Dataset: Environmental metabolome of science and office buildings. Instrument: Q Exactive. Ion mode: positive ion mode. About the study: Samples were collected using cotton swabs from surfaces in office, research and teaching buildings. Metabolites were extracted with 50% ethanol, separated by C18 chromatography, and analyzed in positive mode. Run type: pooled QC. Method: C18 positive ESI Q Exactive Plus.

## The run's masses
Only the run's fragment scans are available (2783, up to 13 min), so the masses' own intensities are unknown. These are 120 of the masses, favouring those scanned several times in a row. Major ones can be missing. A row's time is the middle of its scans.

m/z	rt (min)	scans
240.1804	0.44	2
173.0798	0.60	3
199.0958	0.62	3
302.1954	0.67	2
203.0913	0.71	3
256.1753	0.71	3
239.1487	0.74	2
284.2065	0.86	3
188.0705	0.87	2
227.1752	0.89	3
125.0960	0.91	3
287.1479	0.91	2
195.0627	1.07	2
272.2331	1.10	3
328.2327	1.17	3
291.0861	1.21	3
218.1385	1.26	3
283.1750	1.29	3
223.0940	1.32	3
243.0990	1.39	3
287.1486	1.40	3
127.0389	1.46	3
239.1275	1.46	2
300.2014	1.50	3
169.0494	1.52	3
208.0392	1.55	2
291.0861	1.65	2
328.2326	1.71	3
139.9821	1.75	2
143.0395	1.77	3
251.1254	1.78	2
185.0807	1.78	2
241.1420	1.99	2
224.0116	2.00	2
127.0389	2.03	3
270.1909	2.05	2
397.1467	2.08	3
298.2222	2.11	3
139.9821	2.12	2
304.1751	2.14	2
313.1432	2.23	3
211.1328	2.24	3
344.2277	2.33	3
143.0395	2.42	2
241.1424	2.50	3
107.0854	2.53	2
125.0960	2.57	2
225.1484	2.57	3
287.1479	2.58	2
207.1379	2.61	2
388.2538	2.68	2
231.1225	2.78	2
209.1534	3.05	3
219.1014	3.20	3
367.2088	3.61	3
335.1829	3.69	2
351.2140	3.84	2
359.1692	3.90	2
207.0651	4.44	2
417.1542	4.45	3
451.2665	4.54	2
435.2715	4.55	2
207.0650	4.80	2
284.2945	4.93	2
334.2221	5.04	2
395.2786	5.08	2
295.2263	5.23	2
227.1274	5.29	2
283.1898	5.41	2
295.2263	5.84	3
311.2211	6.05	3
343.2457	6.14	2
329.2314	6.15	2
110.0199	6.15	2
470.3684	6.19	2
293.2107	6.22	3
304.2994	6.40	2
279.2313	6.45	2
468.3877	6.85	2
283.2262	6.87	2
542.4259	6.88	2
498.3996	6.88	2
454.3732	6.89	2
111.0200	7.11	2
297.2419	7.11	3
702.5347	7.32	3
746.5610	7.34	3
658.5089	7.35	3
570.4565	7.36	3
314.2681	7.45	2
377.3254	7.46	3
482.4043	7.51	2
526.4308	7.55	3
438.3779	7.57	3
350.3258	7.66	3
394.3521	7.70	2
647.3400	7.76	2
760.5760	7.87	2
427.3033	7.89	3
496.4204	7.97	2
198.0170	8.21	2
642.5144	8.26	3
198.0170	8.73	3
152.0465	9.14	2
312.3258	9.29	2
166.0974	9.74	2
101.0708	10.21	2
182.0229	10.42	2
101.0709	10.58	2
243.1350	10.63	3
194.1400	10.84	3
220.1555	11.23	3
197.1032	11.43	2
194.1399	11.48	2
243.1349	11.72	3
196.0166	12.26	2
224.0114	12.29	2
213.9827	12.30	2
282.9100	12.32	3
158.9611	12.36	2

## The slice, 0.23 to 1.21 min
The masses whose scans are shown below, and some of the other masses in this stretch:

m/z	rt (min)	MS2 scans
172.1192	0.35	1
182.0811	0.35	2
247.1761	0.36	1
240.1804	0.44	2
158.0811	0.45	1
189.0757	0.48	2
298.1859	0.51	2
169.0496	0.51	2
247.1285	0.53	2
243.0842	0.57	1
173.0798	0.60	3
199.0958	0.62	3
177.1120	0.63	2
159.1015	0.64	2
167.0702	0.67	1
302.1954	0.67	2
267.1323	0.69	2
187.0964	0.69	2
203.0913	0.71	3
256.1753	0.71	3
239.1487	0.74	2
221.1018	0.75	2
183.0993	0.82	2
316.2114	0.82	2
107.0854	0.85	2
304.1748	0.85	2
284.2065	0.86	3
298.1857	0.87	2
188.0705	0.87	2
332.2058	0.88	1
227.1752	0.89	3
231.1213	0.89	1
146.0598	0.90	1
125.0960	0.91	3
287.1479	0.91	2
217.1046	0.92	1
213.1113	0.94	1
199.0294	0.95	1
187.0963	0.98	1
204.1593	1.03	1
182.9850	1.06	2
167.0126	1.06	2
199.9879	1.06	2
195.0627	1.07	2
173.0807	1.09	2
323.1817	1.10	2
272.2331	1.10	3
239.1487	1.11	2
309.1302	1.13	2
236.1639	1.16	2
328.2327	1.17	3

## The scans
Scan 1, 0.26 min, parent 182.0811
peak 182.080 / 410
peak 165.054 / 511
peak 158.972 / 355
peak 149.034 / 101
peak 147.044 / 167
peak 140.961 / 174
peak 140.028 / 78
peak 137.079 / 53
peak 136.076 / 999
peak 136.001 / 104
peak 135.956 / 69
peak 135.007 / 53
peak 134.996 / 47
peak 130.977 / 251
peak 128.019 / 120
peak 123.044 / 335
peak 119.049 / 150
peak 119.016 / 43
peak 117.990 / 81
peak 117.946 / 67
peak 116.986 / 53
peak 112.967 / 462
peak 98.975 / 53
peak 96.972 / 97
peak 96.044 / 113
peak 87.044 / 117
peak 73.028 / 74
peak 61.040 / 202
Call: Tentatively Tyrosine, NC(Cc1ccc(O)cc1)C(=O)O (C9H11NO3, [M+H]+).
Structure candidates for C9H11NO3 [M+H]+, most likely first:
Tyrosine, NC(Cc1ccc(O)cc1)C(=O)O, p=65%
something else, p=35%
Peaks:
182.080 = precursor
165.054 = C9H9O3+ loss of NH3
147.044 = C9H7O2+ loss of H2O + NH3
136.076 = C8H10NO+ loss of CH2O2
123.044 = C7H7O2+ loss of C2H5NO
119.049 = C8H7O+ loss of CH5NO2
96.044 = C5H6NO+ loss of C4H6O2
87.044 = C4H7O2+ loss of C5H5NO
73.028 = C3H5O2+

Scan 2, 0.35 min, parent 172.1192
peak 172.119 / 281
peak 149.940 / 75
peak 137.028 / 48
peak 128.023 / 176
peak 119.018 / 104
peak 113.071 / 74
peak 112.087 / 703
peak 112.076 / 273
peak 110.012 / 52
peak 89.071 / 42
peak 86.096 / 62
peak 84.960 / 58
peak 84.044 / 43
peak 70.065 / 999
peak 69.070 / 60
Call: C6H14N5O+; most likely C6H13N5O as [M+H]+. No structure assigned.
Peaks:
172.119 = precursor
113.071 = C5H9N2O+ loss of CH5N3
112.087 = C5H10N3+ loss of CH4N2O
89.071 = C3H9N2O+ loss of C3H5N3
84.044 = C4H6NO+ loss of C2H8N4
70.065 = C4H8N+

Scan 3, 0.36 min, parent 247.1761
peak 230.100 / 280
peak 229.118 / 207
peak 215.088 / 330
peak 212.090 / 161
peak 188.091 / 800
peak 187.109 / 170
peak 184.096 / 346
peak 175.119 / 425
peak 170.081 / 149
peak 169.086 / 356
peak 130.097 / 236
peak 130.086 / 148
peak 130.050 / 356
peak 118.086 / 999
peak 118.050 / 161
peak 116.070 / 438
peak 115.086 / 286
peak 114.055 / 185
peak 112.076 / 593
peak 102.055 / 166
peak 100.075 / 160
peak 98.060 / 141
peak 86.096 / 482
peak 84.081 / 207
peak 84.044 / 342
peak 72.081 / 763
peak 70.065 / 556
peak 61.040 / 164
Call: Ion formula probably C10H23N4O3+. This ion alone may not settle the call.
Peaks:
175.119 = C6H15N4O2+ loss of C4H8O
130.097 = C5H12N3O+
130.086 = C6H12NO2+
130.050 = C5H8NO3+
118.086 = C5H12NO2+
118.050 = C4H8NO3+
116.070 = C5H10NO2+
115.086 = C5H11N2O+
114.055 = C5H8NO2+
112.076 = C6H10NO+
102.055 = C4H8NO2+
100.075 = C5H10NO+
98.060 = C5H8NO+
86.096 = C5H12N+
84.081 = C5H10N+
84.044 = C4H6NO+
72.081 = C4H10N+
70.065 = C4H8N+

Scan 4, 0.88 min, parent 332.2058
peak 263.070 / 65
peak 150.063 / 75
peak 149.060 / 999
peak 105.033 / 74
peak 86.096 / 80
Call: C16H30NO6+; most likely C16H26O6 as [M+NH4]+. No structure assigned. This scan alone may not settle the call.
Peaks:
149.060 = C9H9O2+
105.033 = C7H5O+

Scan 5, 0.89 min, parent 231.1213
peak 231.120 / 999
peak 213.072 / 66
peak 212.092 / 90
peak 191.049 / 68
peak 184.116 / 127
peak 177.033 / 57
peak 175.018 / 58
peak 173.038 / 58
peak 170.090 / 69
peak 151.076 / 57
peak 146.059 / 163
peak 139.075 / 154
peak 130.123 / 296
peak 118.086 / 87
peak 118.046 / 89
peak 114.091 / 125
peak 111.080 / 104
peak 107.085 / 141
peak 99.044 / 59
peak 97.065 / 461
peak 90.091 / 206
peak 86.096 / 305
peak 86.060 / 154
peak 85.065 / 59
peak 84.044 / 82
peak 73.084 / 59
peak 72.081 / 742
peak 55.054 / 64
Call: By mass alone: 114.091 C6H12NO+, 111.080 C7H11O+, 107.085 C8H11+, 99.044 C5H7O2+, 97.065 C6H9O+, 90.091 C4H12NO+, 86.096 C5H12N+, 86.060 C4H8NO+, 85.065 C5H9O+, 84.044 C4H6NO+, 72.081 C4H10N+, 55.054 C4H7+. Often a marker: 86.096 (leucine or isoleucine immonium); isomers are possible. Formula: undetermined. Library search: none.

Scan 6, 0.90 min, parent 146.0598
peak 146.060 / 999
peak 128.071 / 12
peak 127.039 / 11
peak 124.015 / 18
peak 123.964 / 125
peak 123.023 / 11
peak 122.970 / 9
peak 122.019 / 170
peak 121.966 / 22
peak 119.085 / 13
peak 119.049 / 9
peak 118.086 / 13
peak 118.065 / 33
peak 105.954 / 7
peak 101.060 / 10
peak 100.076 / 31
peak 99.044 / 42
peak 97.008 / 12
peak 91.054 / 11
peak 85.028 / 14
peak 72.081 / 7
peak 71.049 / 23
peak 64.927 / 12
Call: Ion formula probably C9H8NO+. This scan alone may not settle the call.

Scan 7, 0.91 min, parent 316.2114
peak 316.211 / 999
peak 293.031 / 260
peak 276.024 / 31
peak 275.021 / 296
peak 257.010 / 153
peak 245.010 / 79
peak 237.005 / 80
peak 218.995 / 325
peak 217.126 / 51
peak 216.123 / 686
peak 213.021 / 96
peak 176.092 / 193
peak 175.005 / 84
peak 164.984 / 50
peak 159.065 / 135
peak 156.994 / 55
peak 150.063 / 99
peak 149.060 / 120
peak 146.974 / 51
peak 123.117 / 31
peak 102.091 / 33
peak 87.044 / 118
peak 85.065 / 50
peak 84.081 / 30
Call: C16H30NO5+; most likely C16H29NO5 as [M+H]+. No structure assigned.

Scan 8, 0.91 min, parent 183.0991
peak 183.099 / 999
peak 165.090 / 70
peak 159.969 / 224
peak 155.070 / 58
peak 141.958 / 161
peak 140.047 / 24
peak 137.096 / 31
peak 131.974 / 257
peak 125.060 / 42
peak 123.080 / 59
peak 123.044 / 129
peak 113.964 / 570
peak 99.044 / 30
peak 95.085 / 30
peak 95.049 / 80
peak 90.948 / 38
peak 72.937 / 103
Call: Ion formula probably C6H11N6O+. This scan alone may not settle the call. Some main peaks are unassigned, so the spectrum may be mixed.

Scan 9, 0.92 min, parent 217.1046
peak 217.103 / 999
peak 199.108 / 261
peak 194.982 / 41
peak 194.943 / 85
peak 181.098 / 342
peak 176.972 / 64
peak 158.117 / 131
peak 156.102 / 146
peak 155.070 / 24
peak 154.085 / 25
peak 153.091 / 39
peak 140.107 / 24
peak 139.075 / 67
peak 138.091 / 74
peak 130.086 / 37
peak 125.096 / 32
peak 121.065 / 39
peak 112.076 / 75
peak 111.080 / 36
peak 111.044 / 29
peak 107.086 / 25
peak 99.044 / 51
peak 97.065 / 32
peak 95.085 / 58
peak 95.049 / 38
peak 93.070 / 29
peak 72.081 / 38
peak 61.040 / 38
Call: By mass alone: 140.107 C8H14NO+, 138.091 C8H12NO+, 112.076 C6H10NO+, 107.086 C8H11+, 93.070 C7H9+, 72.081 C4H10N+. Formula: undetermined. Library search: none.

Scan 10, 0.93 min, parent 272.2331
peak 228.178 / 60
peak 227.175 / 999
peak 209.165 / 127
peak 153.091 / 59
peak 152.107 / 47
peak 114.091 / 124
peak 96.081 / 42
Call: Losses from the precursor: C2H7N to 227.175. By mass alone: 114.091 C6H12NO+. Formula candidates: C14H30N3O2+, score 0.23. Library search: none.

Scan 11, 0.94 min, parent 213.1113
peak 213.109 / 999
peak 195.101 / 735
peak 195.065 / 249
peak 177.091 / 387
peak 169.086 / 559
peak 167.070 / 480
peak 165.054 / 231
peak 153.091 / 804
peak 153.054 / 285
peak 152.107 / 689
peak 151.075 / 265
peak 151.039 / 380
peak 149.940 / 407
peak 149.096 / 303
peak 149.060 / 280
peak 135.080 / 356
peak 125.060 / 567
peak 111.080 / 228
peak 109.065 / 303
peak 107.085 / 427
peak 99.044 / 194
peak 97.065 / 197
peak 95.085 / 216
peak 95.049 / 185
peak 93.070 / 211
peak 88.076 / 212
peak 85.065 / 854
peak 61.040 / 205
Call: Losses from the precursor: H2O to 195.101, 2 H2O to 177.091, C2H6O to 167.070, C2H4O2 to 153.091. By mass alone: 153.054 C8H9O3+, 152.107 C9H14NO+, 149.096 C10H13O+, 135.080 C9H11O+, 125.060 C7H9O2+, 111.080 C7H11O+, 109.065 C7H9O+, 107.085 C8H11+, 99.044 C5H7O2+, 97.065 C6H9O+, 95.085 C7H11+, 95.049 C6H7O+, 93.070 C7H9+, 88.076 C4H10NO+, 85.065 C5H9O+. Formula: undetermined. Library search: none.

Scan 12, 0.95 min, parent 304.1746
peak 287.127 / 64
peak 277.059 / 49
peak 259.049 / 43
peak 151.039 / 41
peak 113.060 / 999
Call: [M+NH4]+ of C14H22O6, probably C=C(C)C(=O)OCCOCCOCCOC(=O)C(=C)C.
Structure candidates for C14H22O6 [M+NH4]+, most likely first:
C=C(C)C(=O)OCCOCCOCCOC(=O)C(=C)C, p=71%
something else, p=29%
Peaks:
151.039 = C8H7O3+
113.060 = C6H9O2+ from *CCOC(=O)C(=C)C

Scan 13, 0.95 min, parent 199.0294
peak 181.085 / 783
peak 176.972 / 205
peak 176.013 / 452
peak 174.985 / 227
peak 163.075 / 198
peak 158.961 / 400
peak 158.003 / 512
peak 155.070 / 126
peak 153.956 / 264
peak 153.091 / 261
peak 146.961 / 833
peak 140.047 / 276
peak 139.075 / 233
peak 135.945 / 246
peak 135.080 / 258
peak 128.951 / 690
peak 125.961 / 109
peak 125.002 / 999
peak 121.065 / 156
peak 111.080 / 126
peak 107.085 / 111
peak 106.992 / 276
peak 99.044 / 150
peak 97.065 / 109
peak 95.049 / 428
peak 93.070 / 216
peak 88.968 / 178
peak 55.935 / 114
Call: By mass alone: 121.065 C8H9O+. Formula: undetermined. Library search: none.

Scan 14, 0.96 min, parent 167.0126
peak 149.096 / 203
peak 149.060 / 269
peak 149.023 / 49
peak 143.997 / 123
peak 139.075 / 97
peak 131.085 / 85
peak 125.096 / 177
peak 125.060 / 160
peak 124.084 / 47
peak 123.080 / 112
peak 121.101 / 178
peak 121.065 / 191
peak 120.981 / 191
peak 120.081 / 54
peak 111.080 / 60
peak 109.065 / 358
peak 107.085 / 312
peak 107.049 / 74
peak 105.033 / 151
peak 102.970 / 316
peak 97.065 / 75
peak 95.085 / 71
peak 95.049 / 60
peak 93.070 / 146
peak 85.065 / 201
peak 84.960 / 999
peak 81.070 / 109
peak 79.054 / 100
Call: Likely inorganic or metal-containing ion. This scan alone may not settle the call.

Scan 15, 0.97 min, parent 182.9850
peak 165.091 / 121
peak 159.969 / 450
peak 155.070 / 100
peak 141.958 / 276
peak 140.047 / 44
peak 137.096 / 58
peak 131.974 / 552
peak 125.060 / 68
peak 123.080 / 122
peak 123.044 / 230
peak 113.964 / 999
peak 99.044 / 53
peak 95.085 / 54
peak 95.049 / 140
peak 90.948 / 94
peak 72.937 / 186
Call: Reads as iron adduct ion (FeC5H7N2O2+). This scan alone may not settle the call.

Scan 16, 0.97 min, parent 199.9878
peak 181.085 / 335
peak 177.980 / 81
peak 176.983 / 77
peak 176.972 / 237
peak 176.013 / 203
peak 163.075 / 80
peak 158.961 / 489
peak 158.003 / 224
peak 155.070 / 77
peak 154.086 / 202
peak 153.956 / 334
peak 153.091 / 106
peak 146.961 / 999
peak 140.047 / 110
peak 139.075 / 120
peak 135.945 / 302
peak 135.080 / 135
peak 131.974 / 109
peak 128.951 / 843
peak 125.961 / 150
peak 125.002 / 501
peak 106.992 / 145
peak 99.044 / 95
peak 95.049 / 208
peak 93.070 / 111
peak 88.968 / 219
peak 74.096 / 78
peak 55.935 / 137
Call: Reads as iron adduct ion (FeC5H8N2O3+).

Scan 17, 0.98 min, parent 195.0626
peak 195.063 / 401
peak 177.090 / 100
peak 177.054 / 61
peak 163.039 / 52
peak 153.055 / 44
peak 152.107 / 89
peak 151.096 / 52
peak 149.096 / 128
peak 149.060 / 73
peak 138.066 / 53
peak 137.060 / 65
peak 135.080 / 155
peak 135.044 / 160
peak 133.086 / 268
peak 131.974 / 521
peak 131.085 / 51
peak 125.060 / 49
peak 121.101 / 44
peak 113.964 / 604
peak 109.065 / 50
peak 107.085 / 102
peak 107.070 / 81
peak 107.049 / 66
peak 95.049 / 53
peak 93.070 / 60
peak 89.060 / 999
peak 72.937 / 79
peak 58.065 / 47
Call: Ion formula probably C8H12NaO4+. This scan alone may not settle the call.

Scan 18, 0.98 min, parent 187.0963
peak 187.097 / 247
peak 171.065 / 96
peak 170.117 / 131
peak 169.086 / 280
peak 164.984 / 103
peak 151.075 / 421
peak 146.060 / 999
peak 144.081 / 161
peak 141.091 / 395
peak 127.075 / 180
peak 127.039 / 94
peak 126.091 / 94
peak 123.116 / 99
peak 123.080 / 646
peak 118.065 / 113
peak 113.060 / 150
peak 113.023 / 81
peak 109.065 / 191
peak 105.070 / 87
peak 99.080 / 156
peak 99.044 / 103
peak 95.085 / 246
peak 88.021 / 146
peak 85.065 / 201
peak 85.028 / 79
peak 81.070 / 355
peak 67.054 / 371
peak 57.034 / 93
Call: C9H15O4+; most likely C9H14O4 as [M+H]+. No structure assigned.
Peaks:
187.097 = precursor
171.065 = C8H11O4+ loss of CH4
169.086 = C9H13O3+ loss of H2O
151.075 = C9H11O2+ loss of 2 H2O
141.091 = C8H13O2+ loss of CH2O2
127.075 = C7H11O2+ loss of C2H4O2
127.039 = C6H7O3+ loss of C3H8O
123.080 = C8H11O+ loss of CH2O2 + H2O
113.060 = C6H9O2+ loss of C3H6O2
113.023 = C5H5O3+ loss of C4H10O
109.065 = C7H9O+ loss of C2H6O3
105.070 = C8H9+
99.080 = C6H11O+ loss of C3H4O3
99.044 = C5H7O2+ loss of C4H8O2
95.085 = C7H11+ loss of C2H4O4
85.065 = C5H9O+
85.028 = C4H5O2+
81.070 = C6H9+
67.054 = C5H7+
57.034 = C3H5O+

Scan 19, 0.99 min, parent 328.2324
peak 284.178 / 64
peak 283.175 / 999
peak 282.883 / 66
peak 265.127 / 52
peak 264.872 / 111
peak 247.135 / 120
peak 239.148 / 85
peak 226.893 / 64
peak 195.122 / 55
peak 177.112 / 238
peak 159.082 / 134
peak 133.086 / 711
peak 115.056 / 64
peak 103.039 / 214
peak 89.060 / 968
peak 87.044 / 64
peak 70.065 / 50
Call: Tentatively CCOCCOCCOCCOCCOCCOCCO (C14H30O7, [M+NH4]+).
Structure candidates for C14H30O7 [M+NH4]+, most likely first:
CCOCCOCCOCCOCCOCCOCCO, p=59%
something else, p=41%
Peaks:
283.175 = C12H27O7+ loss of C2H7N
239.148 = C10H23O6+ loss of C4H11NO
195.122 = C8H19O5+
177.112 = C8H17O4+
133.086 = C6H13O3+
103.039 = C4H7O3+
89.060 = C4H9O2+
87.044 = C4H7O2+

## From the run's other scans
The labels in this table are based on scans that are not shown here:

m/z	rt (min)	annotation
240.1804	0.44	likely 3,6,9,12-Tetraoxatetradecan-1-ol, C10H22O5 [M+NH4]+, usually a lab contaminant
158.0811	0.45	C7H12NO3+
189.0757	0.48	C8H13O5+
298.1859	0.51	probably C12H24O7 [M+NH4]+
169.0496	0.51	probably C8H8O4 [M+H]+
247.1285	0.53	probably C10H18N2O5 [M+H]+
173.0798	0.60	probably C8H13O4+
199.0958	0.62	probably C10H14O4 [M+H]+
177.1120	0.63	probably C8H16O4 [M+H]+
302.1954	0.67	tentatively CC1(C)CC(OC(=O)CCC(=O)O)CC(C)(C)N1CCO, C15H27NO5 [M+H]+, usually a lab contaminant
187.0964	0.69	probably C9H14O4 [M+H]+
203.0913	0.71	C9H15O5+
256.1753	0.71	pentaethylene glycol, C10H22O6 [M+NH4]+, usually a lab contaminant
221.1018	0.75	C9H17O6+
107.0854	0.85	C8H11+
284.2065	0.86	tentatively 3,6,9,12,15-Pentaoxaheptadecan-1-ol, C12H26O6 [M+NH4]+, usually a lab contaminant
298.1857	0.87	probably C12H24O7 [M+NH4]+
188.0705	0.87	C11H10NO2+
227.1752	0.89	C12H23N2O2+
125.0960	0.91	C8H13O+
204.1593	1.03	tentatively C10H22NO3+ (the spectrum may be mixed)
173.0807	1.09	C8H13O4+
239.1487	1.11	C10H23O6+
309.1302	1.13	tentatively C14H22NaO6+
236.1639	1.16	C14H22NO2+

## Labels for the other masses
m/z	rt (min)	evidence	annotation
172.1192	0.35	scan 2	probably C6H13N5O [M+H]+
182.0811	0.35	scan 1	tentatively Tyrosine, C9H11NO3 [M+H]+
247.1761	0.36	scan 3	tentatively C10H23N4O3+
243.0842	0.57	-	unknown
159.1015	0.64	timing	probably [M+H-H2O]+ of the molecule that gives 177.1120 (C8H16O4)
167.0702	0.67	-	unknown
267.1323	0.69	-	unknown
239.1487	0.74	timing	probably [M+H]+ of the molecule that gives 256.1753 (pentaethylene glycol), usually a lab contaminant
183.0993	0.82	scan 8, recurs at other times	tentatively C6H11N6O+ (the spectrum may be mixed) (perhaps background, or a peak's tail)
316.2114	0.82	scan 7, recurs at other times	probably C16H29NO5 [M+H]+ (perhaps background, or a peak's tail)
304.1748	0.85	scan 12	likely C=C(C)C(=O)OCCOCCOCCOC(=O)C(=C)C, C14H22O6 [M+NH4]+, usually a lab contaminant
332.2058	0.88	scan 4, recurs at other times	probably C16H26O6 [M+NH4]+ (perhaps background, or a peak's tail)
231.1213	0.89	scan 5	unknown
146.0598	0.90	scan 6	tentatively C9H8NO+
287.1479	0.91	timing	probably [M+H]+ of the molecule that gives 304.1748 (likely C=C(C)C(=O)OCCOCCOCCOC(=O)C(=C)C), usually a lab contaminant
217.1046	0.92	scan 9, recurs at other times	unknown (perhaps background, or a peak's tail)
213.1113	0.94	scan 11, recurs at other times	unknown (perhaps background, or a peak's tail)
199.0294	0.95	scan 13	unknown
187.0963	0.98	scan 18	probably C9H14O4 [M+H]+
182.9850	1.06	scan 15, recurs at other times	probably an iron adduct ion (perhaps background, or a peak's tail)
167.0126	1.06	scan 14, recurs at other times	probably an inorganic or metal-containing ion (perhaps background, or a peak's tail)
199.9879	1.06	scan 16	probably an iron adduct ion
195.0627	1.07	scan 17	tentatively C8H12NaO4+
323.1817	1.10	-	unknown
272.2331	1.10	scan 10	unknown
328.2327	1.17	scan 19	tentatively CCOCCOCCOCCOCCOCCOCCO, C14H30O7 [M+NH4]+, usually a lab contaminant

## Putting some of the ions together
- At 0.63 min, 2 masses probably come from one molecule, C8H16O4: 177.1120 [M+H]+ and 159.1015 [M+H-H2O]+.
- At 0.71 min, 2 masses probably come from one molecule, pentaethylene glycol (C10H22O6), usually a lab contaminant: 256.1753 [M+NH4]+ and 239.1487 [M+H]+.
- At 0.85 min, 2 masses probably come from one molecule, likely C=C(C)C(=O)OCCOCCOCCOC(=O)C(=C)C (C14H22O6), usually a lab contaminant: 304.1748 [M+NH4]+ and 287.1479 [M+H]+.